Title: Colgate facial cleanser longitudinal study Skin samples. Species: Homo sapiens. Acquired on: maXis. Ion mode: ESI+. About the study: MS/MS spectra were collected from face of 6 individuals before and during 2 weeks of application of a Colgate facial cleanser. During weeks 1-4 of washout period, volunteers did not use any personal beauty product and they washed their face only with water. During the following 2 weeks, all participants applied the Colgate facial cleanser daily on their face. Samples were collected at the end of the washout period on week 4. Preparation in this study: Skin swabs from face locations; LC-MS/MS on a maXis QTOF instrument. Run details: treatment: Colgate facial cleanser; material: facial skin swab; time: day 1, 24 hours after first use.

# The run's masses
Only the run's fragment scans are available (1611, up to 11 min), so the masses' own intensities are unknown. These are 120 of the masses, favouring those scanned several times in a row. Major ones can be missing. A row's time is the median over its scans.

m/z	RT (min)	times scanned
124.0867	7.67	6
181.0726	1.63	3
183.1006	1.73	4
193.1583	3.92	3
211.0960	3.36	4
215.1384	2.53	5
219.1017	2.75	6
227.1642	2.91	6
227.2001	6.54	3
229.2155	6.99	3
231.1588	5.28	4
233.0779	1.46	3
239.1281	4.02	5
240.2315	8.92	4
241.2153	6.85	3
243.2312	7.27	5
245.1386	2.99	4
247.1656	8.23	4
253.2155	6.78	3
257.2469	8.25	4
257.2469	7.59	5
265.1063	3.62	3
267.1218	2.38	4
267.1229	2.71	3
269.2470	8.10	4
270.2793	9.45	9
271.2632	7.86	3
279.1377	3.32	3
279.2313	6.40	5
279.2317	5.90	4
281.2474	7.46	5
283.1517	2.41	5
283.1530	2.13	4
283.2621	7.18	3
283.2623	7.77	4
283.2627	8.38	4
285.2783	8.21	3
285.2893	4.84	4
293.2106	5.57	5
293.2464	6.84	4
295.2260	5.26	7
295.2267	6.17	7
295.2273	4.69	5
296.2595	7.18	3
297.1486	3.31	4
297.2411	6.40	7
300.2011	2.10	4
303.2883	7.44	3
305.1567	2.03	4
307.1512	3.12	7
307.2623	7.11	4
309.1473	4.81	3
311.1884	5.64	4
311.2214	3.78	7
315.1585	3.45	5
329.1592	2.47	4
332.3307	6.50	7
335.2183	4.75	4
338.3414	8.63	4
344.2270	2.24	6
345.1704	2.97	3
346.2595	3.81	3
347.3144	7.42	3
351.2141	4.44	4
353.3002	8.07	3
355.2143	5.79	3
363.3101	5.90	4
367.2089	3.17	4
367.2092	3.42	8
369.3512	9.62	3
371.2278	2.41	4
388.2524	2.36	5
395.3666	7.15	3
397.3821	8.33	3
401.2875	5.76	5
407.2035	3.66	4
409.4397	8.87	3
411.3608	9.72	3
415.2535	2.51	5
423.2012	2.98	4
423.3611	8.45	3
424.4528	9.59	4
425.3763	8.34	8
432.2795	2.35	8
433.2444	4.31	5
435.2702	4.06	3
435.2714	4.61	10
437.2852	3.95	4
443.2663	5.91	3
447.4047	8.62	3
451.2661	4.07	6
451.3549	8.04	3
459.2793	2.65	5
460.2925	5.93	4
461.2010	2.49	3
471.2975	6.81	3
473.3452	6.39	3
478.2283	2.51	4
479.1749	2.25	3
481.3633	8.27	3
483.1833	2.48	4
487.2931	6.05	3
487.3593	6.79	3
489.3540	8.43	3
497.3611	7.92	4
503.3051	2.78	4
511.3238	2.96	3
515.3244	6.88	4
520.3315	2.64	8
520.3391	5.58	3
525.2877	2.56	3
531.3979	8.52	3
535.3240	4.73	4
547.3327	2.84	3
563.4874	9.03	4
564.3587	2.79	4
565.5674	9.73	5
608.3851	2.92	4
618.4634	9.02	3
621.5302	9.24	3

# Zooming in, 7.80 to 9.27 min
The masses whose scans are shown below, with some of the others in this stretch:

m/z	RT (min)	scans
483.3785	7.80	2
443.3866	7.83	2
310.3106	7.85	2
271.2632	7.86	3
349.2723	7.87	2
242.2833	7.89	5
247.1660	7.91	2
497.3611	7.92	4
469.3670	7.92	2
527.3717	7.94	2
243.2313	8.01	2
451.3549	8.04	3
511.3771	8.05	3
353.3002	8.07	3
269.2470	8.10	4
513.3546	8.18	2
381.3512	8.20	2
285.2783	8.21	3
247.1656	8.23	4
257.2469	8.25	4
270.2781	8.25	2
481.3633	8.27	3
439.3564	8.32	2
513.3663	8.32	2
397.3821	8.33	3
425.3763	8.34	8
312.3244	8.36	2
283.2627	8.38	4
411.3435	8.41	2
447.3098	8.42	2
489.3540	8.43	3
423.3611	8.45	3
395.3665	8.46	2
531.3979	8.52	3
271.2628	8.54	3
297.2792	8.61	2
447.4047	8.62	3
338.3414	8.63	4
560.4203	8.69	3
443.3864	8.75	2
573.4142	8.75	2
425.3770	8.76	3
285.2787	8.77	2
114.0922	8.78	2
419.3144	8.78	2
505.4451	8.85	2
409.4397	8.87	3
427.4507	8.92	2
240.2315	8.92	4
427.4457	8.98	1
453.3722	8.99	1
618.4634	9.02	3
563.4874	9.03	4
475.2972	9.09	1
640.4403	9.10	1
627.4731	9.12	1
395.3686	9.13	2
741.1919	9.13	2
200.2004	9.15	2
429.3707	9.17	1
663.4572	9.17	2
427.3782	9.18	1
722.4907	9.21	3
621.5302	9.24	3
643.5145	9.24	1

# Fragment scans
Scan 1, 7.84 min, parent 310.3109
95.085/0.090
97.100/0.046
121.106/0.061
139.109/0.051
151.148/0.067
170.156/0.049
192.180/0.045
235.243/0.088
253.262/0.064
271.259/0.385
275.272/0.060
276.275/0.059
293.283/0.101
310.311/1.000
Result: Best ion formula, uncertain: C20H40NO+. This scan alone may not settle the call.

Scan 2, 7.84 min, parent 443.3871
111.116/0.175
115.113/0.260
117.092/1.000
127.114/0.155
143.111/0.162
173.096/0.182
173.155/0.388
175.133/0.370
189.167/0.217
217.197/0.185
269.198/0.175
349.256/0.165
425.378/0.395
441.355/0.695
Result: The ion is C30H51O2+. Much of the strong signal is not assigned to this ion.

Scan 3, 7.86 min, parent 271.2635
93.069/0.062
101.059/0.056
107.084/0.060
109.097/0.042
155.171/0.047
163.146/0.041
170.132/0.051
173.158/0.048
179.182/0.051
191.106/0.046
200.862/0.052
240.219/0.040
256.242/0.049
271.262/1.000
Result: Best ion formula, uncertain: C17H35O2+.

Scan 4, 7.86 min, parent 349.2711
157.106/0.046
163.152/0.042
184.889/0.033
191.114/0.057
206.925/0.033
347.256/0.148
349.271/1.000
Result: Best ion formula, uncertain: C22H37O3+. This scan alone may not settle the call.

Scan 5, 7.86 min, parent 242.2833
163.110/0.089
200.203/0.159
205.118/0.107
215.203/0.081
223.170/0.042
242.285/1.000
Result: The ion is C16H36N+.

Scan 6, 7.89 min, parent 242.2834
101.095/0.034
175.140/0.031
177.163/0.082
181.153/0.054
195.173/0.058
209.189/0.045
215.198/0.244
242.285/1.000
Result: Best ion formula, uncertain: C16H36N+.

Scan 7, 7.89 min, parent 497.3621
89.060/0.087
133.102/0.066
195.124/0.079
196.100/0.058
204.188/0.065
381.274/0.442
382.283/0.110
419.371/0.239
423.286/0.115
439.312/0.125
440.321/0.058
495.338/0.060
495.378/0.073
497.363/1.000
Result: Best ion formula, uncertain: C30H50NaO4+. This scan alone may not settle the call.

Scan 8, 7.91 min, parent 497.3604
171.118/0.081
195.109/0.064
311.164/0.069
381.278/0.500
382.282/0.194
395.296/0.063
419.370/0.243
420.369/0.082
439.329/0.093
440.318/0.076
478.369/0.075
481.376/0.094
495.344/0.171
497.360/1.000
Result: Ion C30H50NaO4+, likely [M+Na]+ of C30H50O4; structure open. This scan alone may not settle the call. Confidence 0.88.
Annotated peaks: 497.360 C30H50NaO4+ (precursor) | 395.296 C27H39O2+ | 381.278 C24H38NaO2+ | 311.164 C18H24NaO3+ | 171.118 C13H15+

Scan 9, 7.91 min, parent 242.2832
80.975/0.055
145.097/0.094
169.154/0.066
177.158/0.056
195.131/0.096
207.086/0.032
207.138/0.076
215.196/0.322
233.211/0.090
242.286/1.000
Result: Best ion formula, uncertain: C16H36N+.

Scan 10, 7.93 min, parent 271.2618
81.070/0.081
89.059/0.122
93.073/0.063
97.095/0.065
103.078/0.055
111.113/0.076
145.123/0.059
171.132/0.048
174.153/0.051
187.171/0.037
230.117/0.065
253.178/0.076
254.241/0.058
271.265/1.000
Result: Ion C17H35O2+, likely [M+H]+ of C17H34O2; structure open.

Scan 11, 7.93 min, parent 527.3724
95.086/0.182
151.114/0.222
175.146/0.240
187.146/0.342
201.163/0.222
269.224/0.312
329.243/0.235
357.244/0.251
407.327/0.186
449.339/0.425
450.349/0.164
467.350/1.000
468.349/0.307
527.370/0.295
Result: Best ion formula, uncertain: C33H51O5+. This scan alone may not settle the call.

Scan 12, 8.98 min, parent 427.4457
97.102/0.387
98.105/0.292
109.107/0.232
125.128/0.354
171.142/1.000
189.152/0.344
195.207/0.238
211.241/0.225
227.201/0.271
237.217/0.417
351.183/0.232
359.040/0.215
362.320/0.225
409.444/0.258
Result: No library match. Formula: undetermined. Low-mass fragments fit 97.102 C7H13+.

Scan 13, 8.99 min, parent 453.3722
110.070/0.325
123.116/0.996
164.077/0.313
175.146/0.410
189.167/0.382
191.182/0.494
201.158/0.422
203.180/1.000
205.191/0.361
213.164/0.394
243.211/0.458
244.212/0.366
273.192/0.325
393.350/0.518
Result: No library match. Formula: undetermined. Losses from the precursor: C2H4O2 to 393.350.

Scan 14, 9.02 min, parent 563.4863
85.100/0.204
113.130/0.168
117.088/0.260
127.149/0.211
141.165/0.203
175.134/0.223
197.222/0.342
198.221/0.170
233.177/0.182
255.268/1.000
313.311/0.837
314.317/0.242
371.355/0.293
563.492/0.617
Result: Ion C32H67O7+, likely [M+H]+ of C32H66O7; structure open. Confidence 0.89. Class: Organooxygen compounds.
Ranked candidates for C32H66O7 [M+H]+: 0.16 CCCCCCCCCCCCCCOCC(C)OCC(C)OCC(C)OCC(C)OCC(C)OCC(C)O (in silico) | 0.84 not listed
Annotated peaks: 563.492 C32H67O7+ (precursor) | 371.355 C23H47O3+ | 313.311 C20H41O2+ | 255.268 C17H35O+ | 233.177 C12H25O4+ | 175.134 C9H19O3+ | 127.149 C9H19+ | 85.100 C6H13+

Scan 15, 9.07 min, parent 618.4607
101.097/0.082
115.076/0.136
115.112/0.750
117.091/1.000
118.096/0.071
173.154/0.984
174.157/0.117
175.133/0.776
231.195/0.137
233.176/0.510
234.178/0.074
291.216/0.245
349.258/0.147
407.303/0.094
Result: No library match. Formula candidates: C33H64NO9+ 0.09.

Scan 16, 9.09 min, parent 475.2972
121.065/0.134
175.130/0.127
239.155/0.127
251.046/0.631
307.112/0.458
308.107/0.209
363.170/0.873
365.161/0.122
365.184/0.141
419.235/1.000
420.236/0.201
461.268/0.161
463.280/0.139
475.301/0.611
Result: [M+H]+ of C28H43O4P; best candidate, uncertain: bis(2,4-ditert-butylphenyl) hydrogen phosphate, CC(C)(C)c1ccc(OP(=O)(O)Oc2ccc(C(C)(C)C)cc2C(C)(C)C)c(C(C)(C)C)c1. This scan alone may not settle the call. Confidence 0.53.
Ranked candidates for C28H43O4P [M+H]+: 0.53 bis(2,4-ditert-butylphenyl) hydrogen phosphate, CC(C)(C)c1ccc(OP(=O)(O)Oc2ccc(C(C)(C)C)cc2C(C)(C)C)c(C(C)(C)C)c1 | 0.03 bis(3,5-ditert-butylphenyl) hydrogen phosphate, CC(C)(C)c1cc(OP(=O)(O)Oc2cc(C(C)(C)C)cc(C(C)(C)C)c2)cc(C(C)(C)C)c1 | 0.44 not listed
Annotated peaks: 475.301 C28H44O4P+ (precursor) | 419.235 C24H36O4P+ | 363.170 C20H28O4P+ | 251.046 C12H12O4P+ | 121.065 C8H9O+

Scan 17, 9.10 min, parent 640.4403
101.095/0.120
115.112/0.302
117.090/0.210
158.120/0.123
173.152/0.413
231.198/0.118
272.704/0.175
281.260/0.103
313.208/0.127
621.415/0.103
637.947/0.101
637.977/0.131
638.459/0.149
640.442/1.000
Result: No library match. Formula: undetermined.

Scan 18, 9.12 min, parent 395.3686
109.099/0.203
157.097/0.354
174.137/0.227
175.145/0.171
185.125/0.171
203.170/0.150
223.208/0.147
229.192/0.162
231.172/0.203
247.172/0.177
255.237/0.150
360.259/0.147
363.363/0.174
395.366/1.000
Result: Best ion formula, uncertain: C29H47+. This scan alone may not settle the call. Much of the strong signal is not assigned to this ion.

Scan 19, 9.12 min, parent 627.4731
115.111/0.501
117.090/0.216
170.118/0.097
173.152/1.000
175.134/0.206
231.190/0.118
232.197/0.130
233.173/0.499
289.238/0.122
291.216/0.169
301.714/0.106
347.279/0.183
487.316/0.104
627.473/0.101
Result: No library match. Formula: undetermined.

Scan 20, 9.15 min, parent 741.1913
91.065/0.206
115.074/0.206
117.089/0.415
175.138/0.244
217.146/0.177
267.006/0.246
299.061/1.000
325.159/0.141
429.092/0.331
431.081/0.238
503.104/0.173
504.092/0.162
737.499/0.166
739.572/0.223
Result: Reads as siloxane background ion. This scan alone may not settle the call. Confidence 0.93.

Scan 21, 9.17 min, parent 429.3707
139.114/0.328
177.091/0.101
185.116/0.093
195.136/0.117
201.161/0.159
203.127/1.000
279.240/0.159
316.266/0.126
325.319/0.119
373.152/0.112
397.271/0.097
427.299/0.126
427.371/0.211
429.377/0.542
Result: Best ion formula, uncertain: C29H49O2+. This scan alone may not settle the call. Much of the strong signal is not assigned to this ion.

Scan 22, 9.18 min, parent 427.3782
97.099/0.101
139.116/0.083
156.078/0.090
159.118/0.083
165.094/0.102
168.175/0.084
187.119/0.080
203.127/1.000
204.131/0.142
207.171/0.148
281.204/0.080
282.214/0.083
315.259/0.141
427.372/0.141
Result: Ion C26H51O4+, likely [M+H]+ of C26H50O4; structure open. Confidence 0.74. Class: Fatty Acyls.
Ranked candidates for C26H50O4 [M+H]+: 0.29 Dioctyl sebacate, CCCCCCCCOC(=O)CCCCCCCCC(=O)OCCCCCCCC | 0.03 dioctan-2-yl decanedioate, CCCCCCC(C)OC(=O)CCCCCCCCC(=O)OC(C)CCCCCC | 0.68 not listed
Annotated peaks: 203.127 C10H19O4+

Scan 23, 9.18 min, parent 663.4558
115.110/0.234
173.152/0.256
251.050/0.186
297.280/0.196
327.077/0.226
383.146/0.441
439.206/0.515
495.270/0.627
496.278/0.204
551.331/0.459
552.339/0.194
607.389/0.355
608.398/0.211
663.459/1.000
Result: [M+H]+ of C42H63O4P; best candidate, uncertain: Tris(2,4-di-tert-butylphenyl)phosphate, CC(C)(C)c1ccc(OP(=O)(Oc2ccc(C(C)(C)C)cc2C(C)(C)C)Oc2ccc(C(C)(C)C)cc2C(C)(C)C)c(C(C)(C)C)c1. Confidence 0.50.
Ranked candidates for C42H63O4P [M+H]+: 0.50 Tris(2,4-di-tert-butylphenyl)phosphate, CC(C)(C)c1ccc(OP(=O)(Oc2ccc(C(C)(C)C)cc2C(C)(C)C)Oc2ccc(C(C)(C)C)cc2C(C)(C)C)c(C(C)(C)C)c1 | 0.05 tris(3,5-ditert-butylphenyl) phosphate, CC(C)(C)c1cc(OP(=O)(Oc2cc(C(C)(C)C)cc(C(C)(C)C)c2)Oc2cc(C(C)(C)C)cc(C(C)(C)C)c2)cc(C(C)(C)C)c1 | 0.04 tris(3,4-ditert-butylphenyl) phosphate, CC(C)(C)c1ccc(OP(=O)(Oc2ccc(C(C)(C)C)c(C(C)(C)C)c2)Oc2ccc(C(C)(C)C)c(C(C)(C)C)c2)cc1C(C)(C)C | 0.41 not listed
Annotated peaks: 663.459 C42H64O4P+ (precursor) | 607.389 C38H56O4P+ | 551.331 C34H48O4P+ | 439.206 C26H32O4P+ | 327.077 C18H16O4P+ | 115.110 C7H15O+

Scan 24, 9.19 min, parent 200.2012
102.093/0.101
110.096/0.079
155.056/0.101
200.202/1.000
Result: Best ion formula, uncertain: C12H26NO+.

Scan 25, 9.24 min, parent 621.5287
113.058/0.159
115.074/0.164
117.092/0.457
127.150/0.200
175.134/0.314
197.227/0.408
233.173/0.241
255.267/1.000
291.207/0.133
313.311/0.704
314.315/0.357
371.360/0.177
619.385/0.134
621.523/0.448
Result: Ion C35H73O8+, likely [M+H]+ of C35H72O8; structure open. Confidence 0.85. Class: Organooxygen compounds. This scan alone may not settle the call.
Ranked candidates for C35H72O8 [M+H]+: 0.12 CCCCCCCCCCCCCCOCC(C)OCC(C)OCC(C)OCC(C)OCC(C)OCC(C)OCC(C)O (in silico) | 0.88 not listed
Annotated peaks: 621.523 C35H73O8+ (precursor) | 313.311 C20H41O2+ | 255.267 C17H35O+ | 197.227 C14H29+ | 175.134 C9H19O3+ | 117.092 C6H13O2+ | 113.058 C6H9O2+

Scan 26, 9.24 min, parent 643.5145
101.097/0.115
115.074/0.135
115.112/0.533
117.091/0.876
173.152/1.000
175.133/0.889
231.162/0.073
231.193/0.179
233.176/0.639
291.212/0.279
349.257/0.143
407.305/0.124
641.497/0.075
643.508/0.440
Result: Appears at about the same time as scan 25, and together they fit one molecule, C35H72O8, as [M+H]+ there and [M+Na]+ here. From this scan alone: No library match. Formula: undetermined. Low-mass fragments fit 115.112 C7H15O+, 101.097 C6H13O+.

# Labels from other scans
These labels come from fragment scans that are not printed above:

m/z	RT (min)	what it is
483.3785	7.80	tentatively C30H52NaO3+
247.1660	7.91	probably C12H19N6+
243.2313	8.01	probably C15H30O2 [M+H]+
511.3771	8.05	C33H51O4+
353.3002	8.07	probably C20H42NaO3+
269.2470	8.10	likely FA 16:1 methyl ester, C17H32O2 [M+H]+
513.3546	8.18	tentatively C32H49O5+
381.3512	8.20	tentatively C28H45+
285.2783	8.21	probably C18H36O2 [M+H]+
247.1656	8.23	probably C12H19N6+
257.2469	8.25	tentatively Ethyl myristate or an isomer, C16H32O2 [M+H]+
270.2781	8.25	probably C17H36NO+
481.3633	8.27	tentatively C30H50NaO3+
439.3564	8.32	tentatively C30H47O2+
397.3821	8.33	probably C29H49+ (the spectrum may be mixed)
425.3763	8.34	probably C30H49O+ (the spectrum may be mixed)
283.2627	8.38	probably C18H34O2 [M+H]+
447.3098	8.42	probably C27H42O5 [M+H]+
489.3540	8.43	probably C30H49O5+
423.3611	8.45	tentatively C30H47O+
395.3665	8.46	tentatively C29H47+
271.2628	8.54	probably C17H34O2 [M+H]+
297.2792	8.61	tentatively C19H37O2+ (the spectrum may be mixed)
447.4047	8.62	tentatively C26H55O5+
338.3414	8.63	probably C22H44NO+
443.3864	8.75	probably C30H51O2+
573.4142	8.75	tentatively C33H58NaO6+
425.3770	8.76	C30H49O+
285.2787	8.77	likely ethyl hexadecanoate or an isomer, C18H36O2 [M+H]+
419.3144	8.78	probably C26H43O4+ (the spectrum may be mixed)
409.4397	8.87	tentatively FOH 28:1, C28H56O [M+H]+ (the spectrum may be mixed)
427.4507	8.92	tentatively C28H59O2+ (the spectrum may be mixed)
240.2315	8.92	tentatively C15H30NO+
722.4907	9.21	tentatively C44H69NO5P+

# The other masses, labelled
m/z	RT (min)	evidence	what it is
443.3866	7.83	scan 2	probably C30H51O2+ (the spectrum may be mixed)
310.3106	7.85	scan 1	tentatively C20H40NO+
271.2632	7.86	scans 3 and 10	probably C17H34O2 [M+H]+
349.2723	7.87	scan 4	tentatively C22H37O3+
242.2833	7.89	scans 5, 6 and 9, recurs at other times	probably C16H36N+ (perhaps background, or a peak's tail)
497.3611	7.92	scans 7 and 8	probably C30H50O4 [M+Na]+
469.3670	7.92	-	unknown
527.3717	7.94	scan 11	tentatively C33H51O5+
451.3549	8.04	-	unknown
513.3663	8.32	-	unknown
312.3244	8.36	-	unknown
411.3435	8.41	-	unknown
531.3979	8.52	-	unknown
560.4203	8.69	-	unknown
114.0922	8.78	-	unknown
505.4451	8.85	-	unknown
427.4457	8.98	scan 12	unknown
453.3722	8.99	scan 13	unknown
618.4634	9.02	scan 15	unknown
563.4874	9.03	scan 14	probably C32H66O7 [M+H]+
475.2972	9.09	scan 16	tentatively bis(2,4-ditert-butylphenyl) hydrogen phosphate, C28H43O4P [M+H]+, usually a lab contaminant
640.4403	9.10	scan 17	unknown
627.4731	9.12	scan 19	unknown
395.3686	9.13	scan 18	tentatively C29H47+ (the spectrum may be mixed)
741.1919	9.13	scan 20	probably a siloxane background ion
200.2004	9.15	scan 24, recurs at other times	tentatively C12H26NO+ (perhaps background, or a peak's tail)
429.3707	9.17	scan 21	tentatively C29H49O2+ (the spectrum may be mixed)
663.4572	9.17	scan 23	tentatively Tris(2,4-di-tert-butylphenyl)phosphate, C42H63O4P [M+H]+, usually a lab contaminant
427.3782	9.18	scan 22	probably C26H50O4 [M+H]+
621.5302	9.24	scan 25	probably C35H72O8 [M+H]+
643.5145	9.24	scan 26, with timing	probably [M+Na]+ of the molecule that gives 621.5302 (C35H72O8)

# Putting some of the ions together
- At 9.24 min, 2 masses probably come from one molecule, C35H72O8: 621.5302 [M+H]+ and 643.5145 [M+Na]+.